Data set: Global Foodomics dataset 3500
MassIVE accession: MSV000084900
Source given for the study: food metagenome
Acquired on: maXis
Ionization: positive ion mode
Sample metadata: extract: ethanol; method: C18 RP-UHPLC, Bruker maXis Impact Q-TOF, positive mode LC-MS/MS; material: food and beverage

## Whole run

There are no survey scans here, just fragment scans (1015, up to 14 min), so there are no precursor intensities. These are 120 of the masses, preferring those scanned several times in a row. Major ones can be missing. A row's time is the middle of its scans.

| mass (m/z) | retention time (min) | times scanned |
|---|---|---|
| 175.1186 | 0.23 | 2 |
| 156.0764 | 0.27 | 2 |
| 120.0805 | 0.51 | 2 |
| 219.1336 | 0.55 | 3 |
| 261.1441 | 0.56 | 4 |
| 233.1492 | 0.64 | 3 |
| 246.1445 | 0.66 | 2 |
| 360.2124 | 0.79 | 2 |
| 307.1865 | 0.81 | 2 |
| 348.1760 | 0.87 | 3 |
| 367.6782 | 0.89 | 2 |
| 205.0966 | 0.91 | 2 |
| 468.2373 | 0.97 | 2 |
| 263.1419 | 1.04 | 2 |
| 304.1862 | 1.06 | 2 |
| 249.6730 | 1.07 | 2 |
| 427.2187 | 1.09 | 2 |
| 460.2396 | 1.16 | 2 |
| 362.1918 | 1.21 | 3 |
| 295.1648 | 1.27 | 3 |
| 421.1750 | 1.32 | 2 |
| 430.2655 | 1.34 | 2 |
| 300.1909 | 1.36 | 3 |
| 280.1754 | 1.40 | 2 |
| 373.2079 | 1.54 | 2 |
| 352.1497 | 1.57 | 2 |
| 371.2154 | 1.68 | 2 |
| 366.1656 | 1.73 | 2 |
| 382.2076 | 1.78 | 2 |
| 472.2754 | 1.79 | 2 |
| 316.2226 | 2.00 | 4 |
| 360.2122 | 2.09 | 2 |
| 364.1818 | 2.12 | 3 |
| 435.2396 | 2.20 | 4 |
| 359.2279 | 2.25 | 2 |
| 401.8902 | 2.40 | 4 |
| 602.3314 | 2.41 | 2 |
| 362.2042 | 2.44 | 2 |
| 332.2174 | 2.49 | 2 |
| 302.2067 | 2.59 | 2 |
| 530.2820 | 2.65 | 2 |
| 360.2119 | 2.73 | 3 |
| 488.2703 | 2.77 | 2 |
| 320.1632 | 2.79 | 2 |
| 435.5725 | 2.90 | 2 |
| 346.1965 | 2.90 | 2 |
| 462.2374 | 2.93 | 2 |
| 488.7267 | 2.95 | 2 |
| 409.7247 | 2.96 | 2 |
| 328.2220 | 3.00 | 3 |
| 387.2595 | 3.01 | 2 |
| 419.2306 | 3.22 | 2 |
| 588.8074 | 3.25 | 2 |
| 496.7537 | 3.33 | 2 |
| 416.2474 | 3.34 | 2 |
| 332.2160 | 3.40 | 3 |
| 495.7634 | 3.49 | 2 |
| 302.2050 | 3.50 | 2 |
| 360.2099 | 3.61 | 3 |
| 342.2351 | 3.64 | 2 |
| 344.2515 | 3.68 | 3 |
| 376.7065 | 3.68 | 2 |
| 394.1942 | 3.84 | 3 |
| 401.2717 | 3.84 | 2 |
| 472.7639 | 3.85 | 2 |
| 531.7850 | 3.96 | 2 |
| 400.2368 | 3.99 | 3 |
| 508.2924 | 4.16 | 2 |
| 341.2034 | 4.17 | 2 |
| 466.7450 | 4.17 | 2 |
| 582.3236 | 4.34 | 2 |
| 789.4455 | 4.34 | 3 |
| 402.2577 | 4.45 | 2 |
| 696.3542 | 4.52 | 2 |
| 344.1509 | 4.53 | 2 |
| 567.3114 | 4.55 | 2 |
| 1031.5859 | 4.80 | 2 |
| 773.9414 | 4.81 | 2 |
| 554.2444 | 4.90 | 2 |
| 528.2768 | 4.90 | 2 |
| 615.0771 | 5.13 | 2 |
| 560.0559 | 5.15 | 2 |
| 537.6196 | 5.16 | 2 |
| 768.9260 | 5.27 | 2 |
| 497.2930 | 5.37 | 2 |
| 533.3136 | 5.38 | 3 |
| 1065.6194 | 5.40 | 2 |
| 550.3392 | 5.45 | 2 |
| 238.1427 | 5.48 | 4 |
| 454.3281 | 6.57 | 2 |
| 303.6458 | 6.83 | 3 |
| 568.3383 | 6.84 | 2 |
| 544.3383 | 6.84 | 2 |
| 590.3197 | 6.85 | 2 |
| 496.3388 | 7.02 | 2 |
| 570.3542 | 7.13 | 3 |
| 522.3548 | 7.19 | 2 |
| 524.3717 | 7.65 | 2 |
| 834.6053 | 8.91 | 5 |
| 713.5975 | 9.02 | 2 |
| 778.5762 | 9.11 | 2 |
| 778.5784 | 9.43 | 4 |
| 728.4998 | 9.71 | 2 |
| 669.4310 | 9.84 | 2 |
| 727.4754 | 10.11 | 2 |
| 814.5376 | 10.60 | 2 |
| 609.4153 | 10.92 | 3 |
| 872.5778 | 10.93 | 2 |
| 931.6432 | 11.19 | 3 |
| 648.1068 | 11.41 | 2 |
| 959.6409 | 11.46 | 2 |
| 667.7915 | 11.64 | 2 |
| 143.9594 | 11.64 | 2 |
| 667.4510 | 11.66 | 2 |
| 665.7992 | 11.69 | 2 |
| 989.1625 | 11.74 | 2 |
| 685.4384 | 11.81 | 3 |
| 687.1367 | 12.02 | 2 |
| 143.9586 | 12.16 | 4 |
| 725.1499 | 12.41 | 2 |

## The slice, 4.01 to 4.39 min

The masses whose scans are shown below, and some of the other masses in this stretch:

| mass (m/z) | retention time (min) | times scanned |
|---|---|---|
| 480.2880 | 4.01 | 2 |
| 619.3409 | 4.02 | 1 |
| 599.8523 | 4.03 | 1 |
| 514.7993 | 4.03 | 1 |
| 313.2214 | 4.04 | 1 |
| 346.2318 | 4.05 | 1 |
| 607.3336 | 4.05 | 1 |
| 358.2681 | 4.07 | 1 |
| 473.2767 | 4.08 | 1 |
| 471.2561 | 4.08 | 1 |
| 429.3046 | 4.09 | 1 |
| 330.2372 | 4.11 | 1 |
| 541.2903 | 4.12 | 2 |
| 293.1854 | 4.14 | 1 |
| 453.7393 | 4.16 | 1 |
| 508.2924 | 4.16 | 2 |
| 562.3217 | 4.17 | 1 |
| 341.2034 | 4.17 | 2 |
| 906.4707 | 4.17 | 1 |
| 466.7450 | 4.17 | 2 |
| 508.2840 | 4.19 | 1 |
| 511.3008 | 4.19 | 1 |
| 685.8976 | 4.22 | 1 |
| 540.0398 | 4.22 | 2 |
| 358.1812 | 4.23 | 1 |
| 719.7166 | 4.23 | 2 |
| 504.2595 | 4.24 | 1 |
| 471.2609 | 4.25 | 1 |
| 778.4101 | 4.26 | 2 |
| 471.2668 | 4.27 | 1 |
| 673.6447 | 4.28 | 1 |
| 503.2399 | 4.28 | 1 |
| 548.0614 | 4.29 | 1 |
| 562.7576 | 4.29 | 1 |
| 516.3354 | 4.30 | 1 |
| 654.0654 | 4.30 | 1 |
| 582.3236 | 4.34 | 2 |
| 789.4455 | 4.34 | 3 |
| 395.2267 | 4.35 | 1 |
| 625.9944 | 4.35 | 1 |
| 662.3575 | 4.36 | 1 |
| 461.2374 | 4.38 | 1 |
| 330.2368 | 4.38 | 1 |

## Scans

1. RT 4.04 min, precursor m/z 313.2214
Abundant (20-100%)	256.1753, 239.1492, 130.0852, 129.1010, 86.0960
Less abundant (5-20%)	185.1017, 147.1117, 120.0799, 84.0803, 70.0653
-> Low-mass fragments fit 147.1117 C6H15N2O2+, 86.0960 C5H12N+, 84.0803 C5H10N+, 70.0653 C4H8N+.

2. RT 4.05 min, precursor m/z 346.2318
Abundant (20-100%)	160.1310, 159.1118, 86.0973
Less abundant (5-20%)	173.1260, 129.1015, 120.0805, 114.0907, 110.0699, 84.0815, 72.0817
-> Low-mass fragments fit 84.0815 C5H10N+.

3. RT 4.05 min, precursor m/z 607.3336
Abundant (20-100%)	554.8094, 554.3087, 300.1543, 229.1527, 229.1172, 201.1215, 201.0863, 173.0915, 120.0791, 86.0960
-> Low-mass fragments fit 86.0960 C5H12N+.

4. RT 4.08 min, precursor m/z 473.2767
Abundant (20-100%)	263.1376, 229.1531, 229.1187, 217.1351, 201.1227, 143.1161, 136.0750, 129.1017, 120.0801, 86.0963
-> Ion formula probably C22H41N4O5S+. A better scan would help confirm this.
Fragment ions: 263.1376 C14H19N2O3+; 229.1531 C11H21N2O3+; 229.1187 C10H17N2O4+; 217.1351 C10H21N2OS+; 201.1227 C9H17N2O3+; 136.0750 C8H10NO+; 86.0963 C5H12N+

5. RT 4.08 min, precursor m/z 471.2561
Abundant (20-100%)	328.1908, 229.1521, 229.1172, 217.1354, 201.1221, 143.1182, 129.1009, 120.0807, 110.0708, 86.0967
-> Low-mass fragments fit 143.1182 C7H15N2O+, 86.0967 C5H12N+.

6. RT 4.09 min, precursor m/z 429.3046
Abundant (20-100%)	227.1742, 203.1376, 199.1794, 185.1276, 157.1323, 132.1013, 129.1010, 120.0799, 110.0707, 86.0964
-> Ion formula probably C21H41N4O5+.
Fragment ions: 227.1742 C12H23N2O2+; 203.1376 C9H19N2O3+; 199.1794 C11H23N2O+; 185.1276 C9H17N2O2+; 157.1323 C8H17N2O+; 132.1013 C6H14NO2+; 110.0707 C5H8N3+; 86.0964 C5H12N+

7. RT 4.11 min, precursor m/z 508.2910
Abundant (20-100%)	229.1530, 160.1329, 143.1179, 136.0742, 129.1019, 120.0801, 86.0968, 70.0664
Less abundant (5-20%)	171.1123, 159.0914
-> Low-mass fragments fit 143.1179 C7H15N2O+, 86.0968 C5H12N+.

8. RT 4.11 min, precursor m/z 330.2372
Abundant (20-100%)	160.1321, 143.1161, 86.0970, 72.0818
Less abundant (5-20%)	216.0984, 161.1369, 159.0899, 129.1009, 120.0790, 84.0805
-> Ion formula probably C16H32N3O4+. The call may need more than this one scan.

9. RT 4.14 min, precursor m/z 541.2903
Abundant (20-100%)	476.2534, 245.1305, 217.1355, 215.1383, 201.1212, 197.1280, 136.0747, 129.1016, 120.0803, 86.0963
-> Low-mass fragments fit 86.0963 C5H12N+.

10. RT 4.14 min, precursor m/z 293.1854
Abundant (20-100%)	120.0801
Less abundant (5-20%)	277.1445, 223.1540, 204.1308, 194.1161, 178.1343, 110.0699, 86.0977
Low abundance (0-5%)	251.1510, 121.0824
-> C16H25N2O3+; most likely C16H24N2O3 as [M+H]+. No structure assigned. Class: Carboxylic acids and derivatives.
Possible structures for C16H24N2O3 [M+H]+ (probability): 20% COC(=O)C(Cc1ccccc1)NC(=O)C(N)CC(C)C; 8% CCOC(=O)C(Cc1ccccc1)NC(=O)C(N)C(C)C; 72% none of these
Fragment ions: 194.1161 C11H16NO2+ (C5H9NO lost)

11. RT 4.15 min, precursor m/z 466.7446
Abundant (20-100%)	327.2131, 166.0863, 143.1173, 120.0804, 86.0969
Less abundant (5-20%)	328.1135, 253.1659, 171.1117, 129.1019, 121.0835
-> Low-mass fragments fit 86.0969 C5H12N+.

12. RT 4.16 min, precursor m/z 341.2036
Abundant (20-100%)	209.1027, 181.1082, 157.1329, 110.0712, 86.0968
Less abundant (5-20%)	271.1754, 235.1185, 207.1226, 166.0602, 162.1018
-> Low-mass fragments fit 86.0968 C5H12N+.

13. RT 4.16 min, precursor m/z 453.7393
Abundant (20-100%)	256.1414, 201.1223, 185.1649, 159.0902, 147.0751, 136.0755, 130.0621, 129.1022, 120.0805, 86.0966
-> Low-mass fragments fit 147.0751 C5H11N2O3+, 86.0966 C5H12N+.

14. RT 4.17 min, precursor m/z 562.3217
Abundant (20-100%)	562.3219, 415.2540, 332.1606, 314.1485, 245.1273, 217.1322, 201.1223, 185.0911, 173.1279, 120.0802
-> C28H44N5O7+; most likely C28H43N5O7 as [M+H]+. No structure assigned. Class: Polypeptides.
Possible structures for C28H43N5O7 [M+H]+ (probability): 7% CCC(C)C(NC(=O)C(CO)NC(=O)C1CCCN1C(=O)C(N)Cc1ccccc1)C(=O)NC(C(=O)O)C(C)C (in silico); 5% CC(C)CC(NC(=O)C(CO)NC(=O)C1CCCN1C(=O)C(N)Cc1ccccc1)C(=O)NC(C(=O)O)C(C)C (in silico); 88% none of these
Fragment ions: 562.3219 precursor; 415.2540 C19H35N4O6+; 332.1606 C17H22N3O4+; 314.1485 C17H20N3O3+; 245.1273 C14H17N2O2+; 217.1322 C13H17N2O+; 201.1223 C9H17N2O3+; 185.0911 C8H13N2O3+; 173.1279 C8H17N2O2+

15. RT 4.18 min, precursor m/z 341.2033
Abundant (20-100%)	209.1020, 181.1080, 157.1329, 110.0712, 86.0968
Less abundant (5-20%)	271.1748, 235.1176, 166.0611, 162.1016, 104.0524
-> Low-mass fragments fit 162.1016 C9H12N3+, 86.0968 C5H12N+.

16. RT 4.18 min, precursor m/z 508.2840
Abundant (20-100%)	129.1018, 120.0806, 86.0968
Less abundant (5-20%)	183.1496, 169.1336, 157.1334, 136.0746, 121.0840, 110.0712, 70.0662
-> Low-mass fragments fit 169.1336 C9H17N2O+, 157.1334 C8H17N2O+, 86.0968 C5H12N+.

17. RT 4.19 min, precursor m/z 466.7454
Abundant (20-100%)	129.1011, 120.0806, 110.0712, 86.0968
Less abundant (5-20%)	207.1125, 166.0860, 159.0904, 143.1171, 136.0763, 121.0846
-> Low-mass fragments fit 136.0763 C8H10NO+, 86.0968 C5H12N+.

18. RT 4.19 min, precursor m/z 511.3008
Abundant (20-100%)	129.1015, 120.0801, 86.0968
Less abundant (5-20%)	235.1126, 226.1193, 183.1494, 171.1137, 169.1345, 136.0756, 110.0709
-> Low-mass fragments fit 86.0968 C5H12N+.

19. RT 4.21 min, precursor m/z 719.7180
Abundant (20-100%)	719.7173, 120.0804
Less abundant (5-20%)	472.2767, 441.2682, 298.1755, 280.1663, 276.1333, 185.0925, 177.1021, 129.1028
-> No annotation.

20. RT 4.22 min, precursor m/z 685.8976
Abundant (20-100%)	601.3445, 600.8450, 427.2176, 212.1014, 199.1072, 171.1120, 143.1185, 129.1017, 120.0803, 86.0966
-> Low-mass fragments fit 143.1185 C7H15N2O+, 86.0966 C5H12N+.

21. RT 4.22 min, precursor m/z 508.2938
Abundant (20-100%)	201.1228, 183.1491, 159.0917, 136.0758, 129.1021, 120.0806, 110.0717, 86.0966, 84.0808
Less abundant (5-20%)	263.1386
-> Low-mass fragments fit 136.0758 C8H10NO+, 86.0966 C5H12N+, 84.0808 C5H10N+.

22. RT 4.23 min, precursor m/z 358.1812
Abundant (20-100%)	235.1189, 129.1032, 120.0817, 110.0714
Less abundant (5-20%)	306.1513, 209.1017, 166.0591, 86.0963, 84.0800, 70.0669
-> Low-mass fragments fit 86.0963 C5H12N+, 84.0800 C5H10N+.

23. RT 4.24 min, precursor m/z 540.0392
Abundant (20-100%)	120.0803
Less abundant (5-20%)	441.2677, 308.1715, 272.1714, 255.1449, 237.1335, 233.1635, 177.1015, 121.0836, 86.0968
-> Low-mass fragments fit 86.0968 C5H12N+.

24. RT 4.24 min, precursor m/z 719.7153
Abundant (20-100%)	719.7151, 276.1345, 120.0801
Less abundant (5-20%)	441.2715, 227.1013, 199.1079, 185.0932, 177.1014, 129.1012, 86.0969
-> Low-mass fragments fit 86.0969 C5H12N+.

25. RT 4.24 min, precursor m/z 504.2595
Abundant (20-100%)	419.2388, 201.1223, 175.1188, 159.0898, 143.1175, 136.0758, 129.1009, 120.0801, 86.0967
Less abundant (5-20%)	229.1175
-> Low-mass fragments fit 136.0758 C8H10NO+, 86.0967 C5H12N+.

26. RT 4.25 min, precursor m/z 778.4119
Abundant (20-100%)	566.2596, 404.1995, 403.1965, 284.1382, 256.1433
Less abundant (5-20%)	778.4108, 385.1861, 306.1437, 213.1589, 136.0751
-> [M+H]+ of C40H55N7O9; a weak lead is CCC(C)C(N)C(=O)NC(C(=O)NC(Cc1ccc(O)cc1)C(=O)N1CCCC1C(=O)NC(Cc1c[nH]c2ccccc12)C(=O)NC(C(=O)O)C(C)O)C(C)C or something close to it. Class: Polypeptides.
Possible structures for C40H55N7O9 [M+H]+ (probability): 23% CCC(C)C(N)C(=O)NC(C(=O)NC(Cc1ccc(O)cc1)C(=O)N1CCCC1C(=O)NC(Cc1c[nH]c2ccccc12)C(=O)NC(C(=O)O)C(C)O)C(C)C; 77% none of these
Fragment ions: 778.4108 precursor; 566.2596 C29H36N5O7+; 284.1382 C16H18N3O2+; 256.1433 C15H18N3O+; 213.1589 C11H21N2O2+; 136.0751 C8H10NO+

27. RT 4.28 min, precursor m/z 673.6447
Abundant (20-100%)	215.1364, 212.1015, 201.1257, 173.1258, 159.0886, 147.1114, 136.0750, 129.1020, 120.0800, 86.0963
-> Candidate ion formulas, none certain: C40H85N2O5+ 0.12. Low-mass fragments fit 147.1114 C6H15N2O2+, 86.0963 C5H12N+.

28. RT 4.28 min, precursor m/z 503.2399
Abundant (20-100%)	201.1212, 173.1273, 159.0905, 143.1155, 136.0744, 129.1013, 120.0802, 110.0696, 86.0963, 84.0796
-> Low-mass fragments fit 159.0905 C10H11N2+, 86.0963 C5H12N+, 84.0796 C5H10N+.

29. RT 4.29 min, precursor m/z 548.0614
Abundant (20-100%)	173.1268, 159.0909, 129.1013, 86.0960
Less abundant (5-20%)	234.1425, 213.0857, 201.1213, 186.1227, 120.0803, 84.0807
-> Low-mass fragments fit 159.0909 C10H11N2+, 86.0960 C5H12N+, 84.0807 C5H10N+.

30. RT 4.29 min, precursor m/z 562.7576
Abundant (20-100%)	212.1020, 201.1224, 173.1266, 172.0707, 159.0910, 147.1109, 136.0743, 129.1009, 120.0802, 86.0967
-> Low-mass fragments fit 172.0707 C6H10N3O3+, 159.0910 C10H11N2+, 86.0967 C5H12N+.

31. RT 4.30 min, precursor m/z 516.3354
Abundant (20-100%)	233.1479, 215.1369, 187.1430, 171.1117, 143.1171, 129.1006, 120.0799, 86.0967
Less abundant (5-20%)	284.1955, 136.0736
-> C24H46N5O7+; most likely C24H45N5O7 as [M+H]+. No structure assigned. Class: Carboxylic acids and derivatives.
Fragment ions: 284.1955 C14H26N3O3+; 233.1479 C10H21N2O4+; 187.1430 C9H19N2O2+; 171.1117 C8H15N2O2+; 143.1171 C7H15N2O+; 86.0967 C5H12N+

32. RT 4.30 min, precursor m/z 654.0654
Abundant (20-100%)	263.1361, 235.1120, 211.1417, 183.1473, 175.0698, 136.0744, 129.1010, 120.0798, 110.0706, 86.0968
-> Low-mass fragments fit 110.0706 C5H8N3+, 86.0968 C5H12N+.

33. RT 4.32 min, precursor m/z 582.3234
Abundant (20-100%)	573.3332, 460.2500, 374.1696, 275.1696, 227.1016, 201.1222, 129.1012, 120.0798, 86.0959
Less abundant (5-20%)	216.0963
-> Low-mass fragments fit 86.0959 C5H12N+.

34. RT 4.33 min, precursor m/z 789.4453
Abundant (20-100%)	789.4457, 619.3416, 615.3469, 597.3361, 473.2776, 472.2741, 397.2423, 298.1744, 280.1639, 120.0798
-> C38H61N8O10+; most likely C38H60N8O10 as [M+H]+. No structure assigned. Class: Polypeptides.
Fragment ions: 789.4457 precursor; 298.1744 C14H24N3O4+; 280.1639 C14H22N3O3+

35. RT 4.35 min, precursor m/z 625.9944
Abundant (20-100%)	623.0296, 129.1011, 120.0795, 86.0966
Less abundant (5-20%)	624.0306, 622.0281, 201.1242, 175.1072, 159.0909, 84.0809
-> Low-mass fragments fit 159.0909 C10H11N2+, 86.0966 C5H12N+, 84.0809 C5H10N+.

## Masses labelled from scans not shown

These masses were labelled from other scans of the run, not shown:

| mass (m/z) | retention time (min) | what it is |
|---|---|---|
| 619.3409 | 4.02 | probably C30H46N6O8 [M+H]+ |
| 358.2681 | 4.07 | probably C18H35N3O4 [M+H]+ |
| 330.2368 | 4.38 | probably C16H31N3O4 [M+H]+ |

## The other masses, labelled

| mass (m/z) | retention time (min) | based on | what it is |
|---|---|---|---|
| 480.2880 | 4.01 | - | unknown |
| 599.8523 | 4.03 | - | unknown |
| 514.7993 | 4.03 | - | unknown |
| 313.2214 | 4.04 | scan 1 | unknown |
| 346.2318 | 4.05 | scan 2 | unknown |
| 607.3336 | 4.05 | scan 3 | unknown |
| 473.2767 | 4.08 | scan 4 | tentatively C22H41N4O5S+ |
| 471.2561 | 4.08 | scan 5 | unknown |
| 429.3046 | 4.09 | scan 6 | tentatively C21H41N4O5+ |
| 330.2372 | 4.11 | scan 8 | tentatively C16H32N3O4+ |
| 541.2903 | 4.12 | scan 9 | unknown |
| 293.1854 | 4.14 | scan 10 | probably C16H24N2O3 [M+H]+ |
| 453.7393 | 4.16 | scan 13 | unknown |
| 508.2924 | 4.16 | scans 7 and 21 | unknown |
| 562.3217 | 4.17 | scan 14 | probably C28H43N5O7 [M+H]+ |
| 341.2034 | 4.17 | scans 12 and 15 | unknown |
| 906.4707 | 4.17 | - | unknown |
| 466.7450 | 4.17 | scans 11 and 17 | unknown |
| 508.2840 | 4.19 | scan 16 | unknown |
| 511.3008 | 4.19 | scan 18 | unknown |
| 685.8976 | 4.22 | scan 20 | unknown |
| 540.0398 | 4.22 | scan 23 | unknown |
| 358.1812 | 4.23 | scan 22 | unknown |
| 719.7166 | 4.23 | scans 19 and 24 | unknown |
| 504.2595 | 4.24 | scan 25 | unknown |
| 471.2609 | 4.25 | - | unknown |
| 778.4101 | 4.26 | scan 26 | tentatively CCC(C)C(N)C(=O)NC(C(=O)NC(Cc1ccc(O)cc1)C(=O)N1CCCC1C(=O)NC(Cc1c[nH]c2ccccc12)C(=O)NC(C(=O)O)C(C)O)C(C)C or an isomer, C40H55N7O9 [M+H]+ |
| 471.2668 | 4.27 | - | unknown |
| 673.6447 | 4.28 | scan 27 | unknown |
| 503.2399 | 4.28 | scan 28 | unknown |
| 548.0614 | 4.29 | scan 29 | unknown |
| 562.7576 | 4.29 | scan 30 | unknown |
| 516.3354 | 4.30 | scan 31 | probably C24H45N5O7 [M+H]+ |
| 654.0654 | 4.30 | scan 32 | unknown |
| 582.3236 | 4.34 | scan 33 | unknown |
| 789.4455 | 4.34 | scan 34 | probably C38H60N8O10 [M+H]+ |
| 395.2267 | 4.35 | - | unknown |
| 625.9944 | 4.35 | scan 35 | unknown |
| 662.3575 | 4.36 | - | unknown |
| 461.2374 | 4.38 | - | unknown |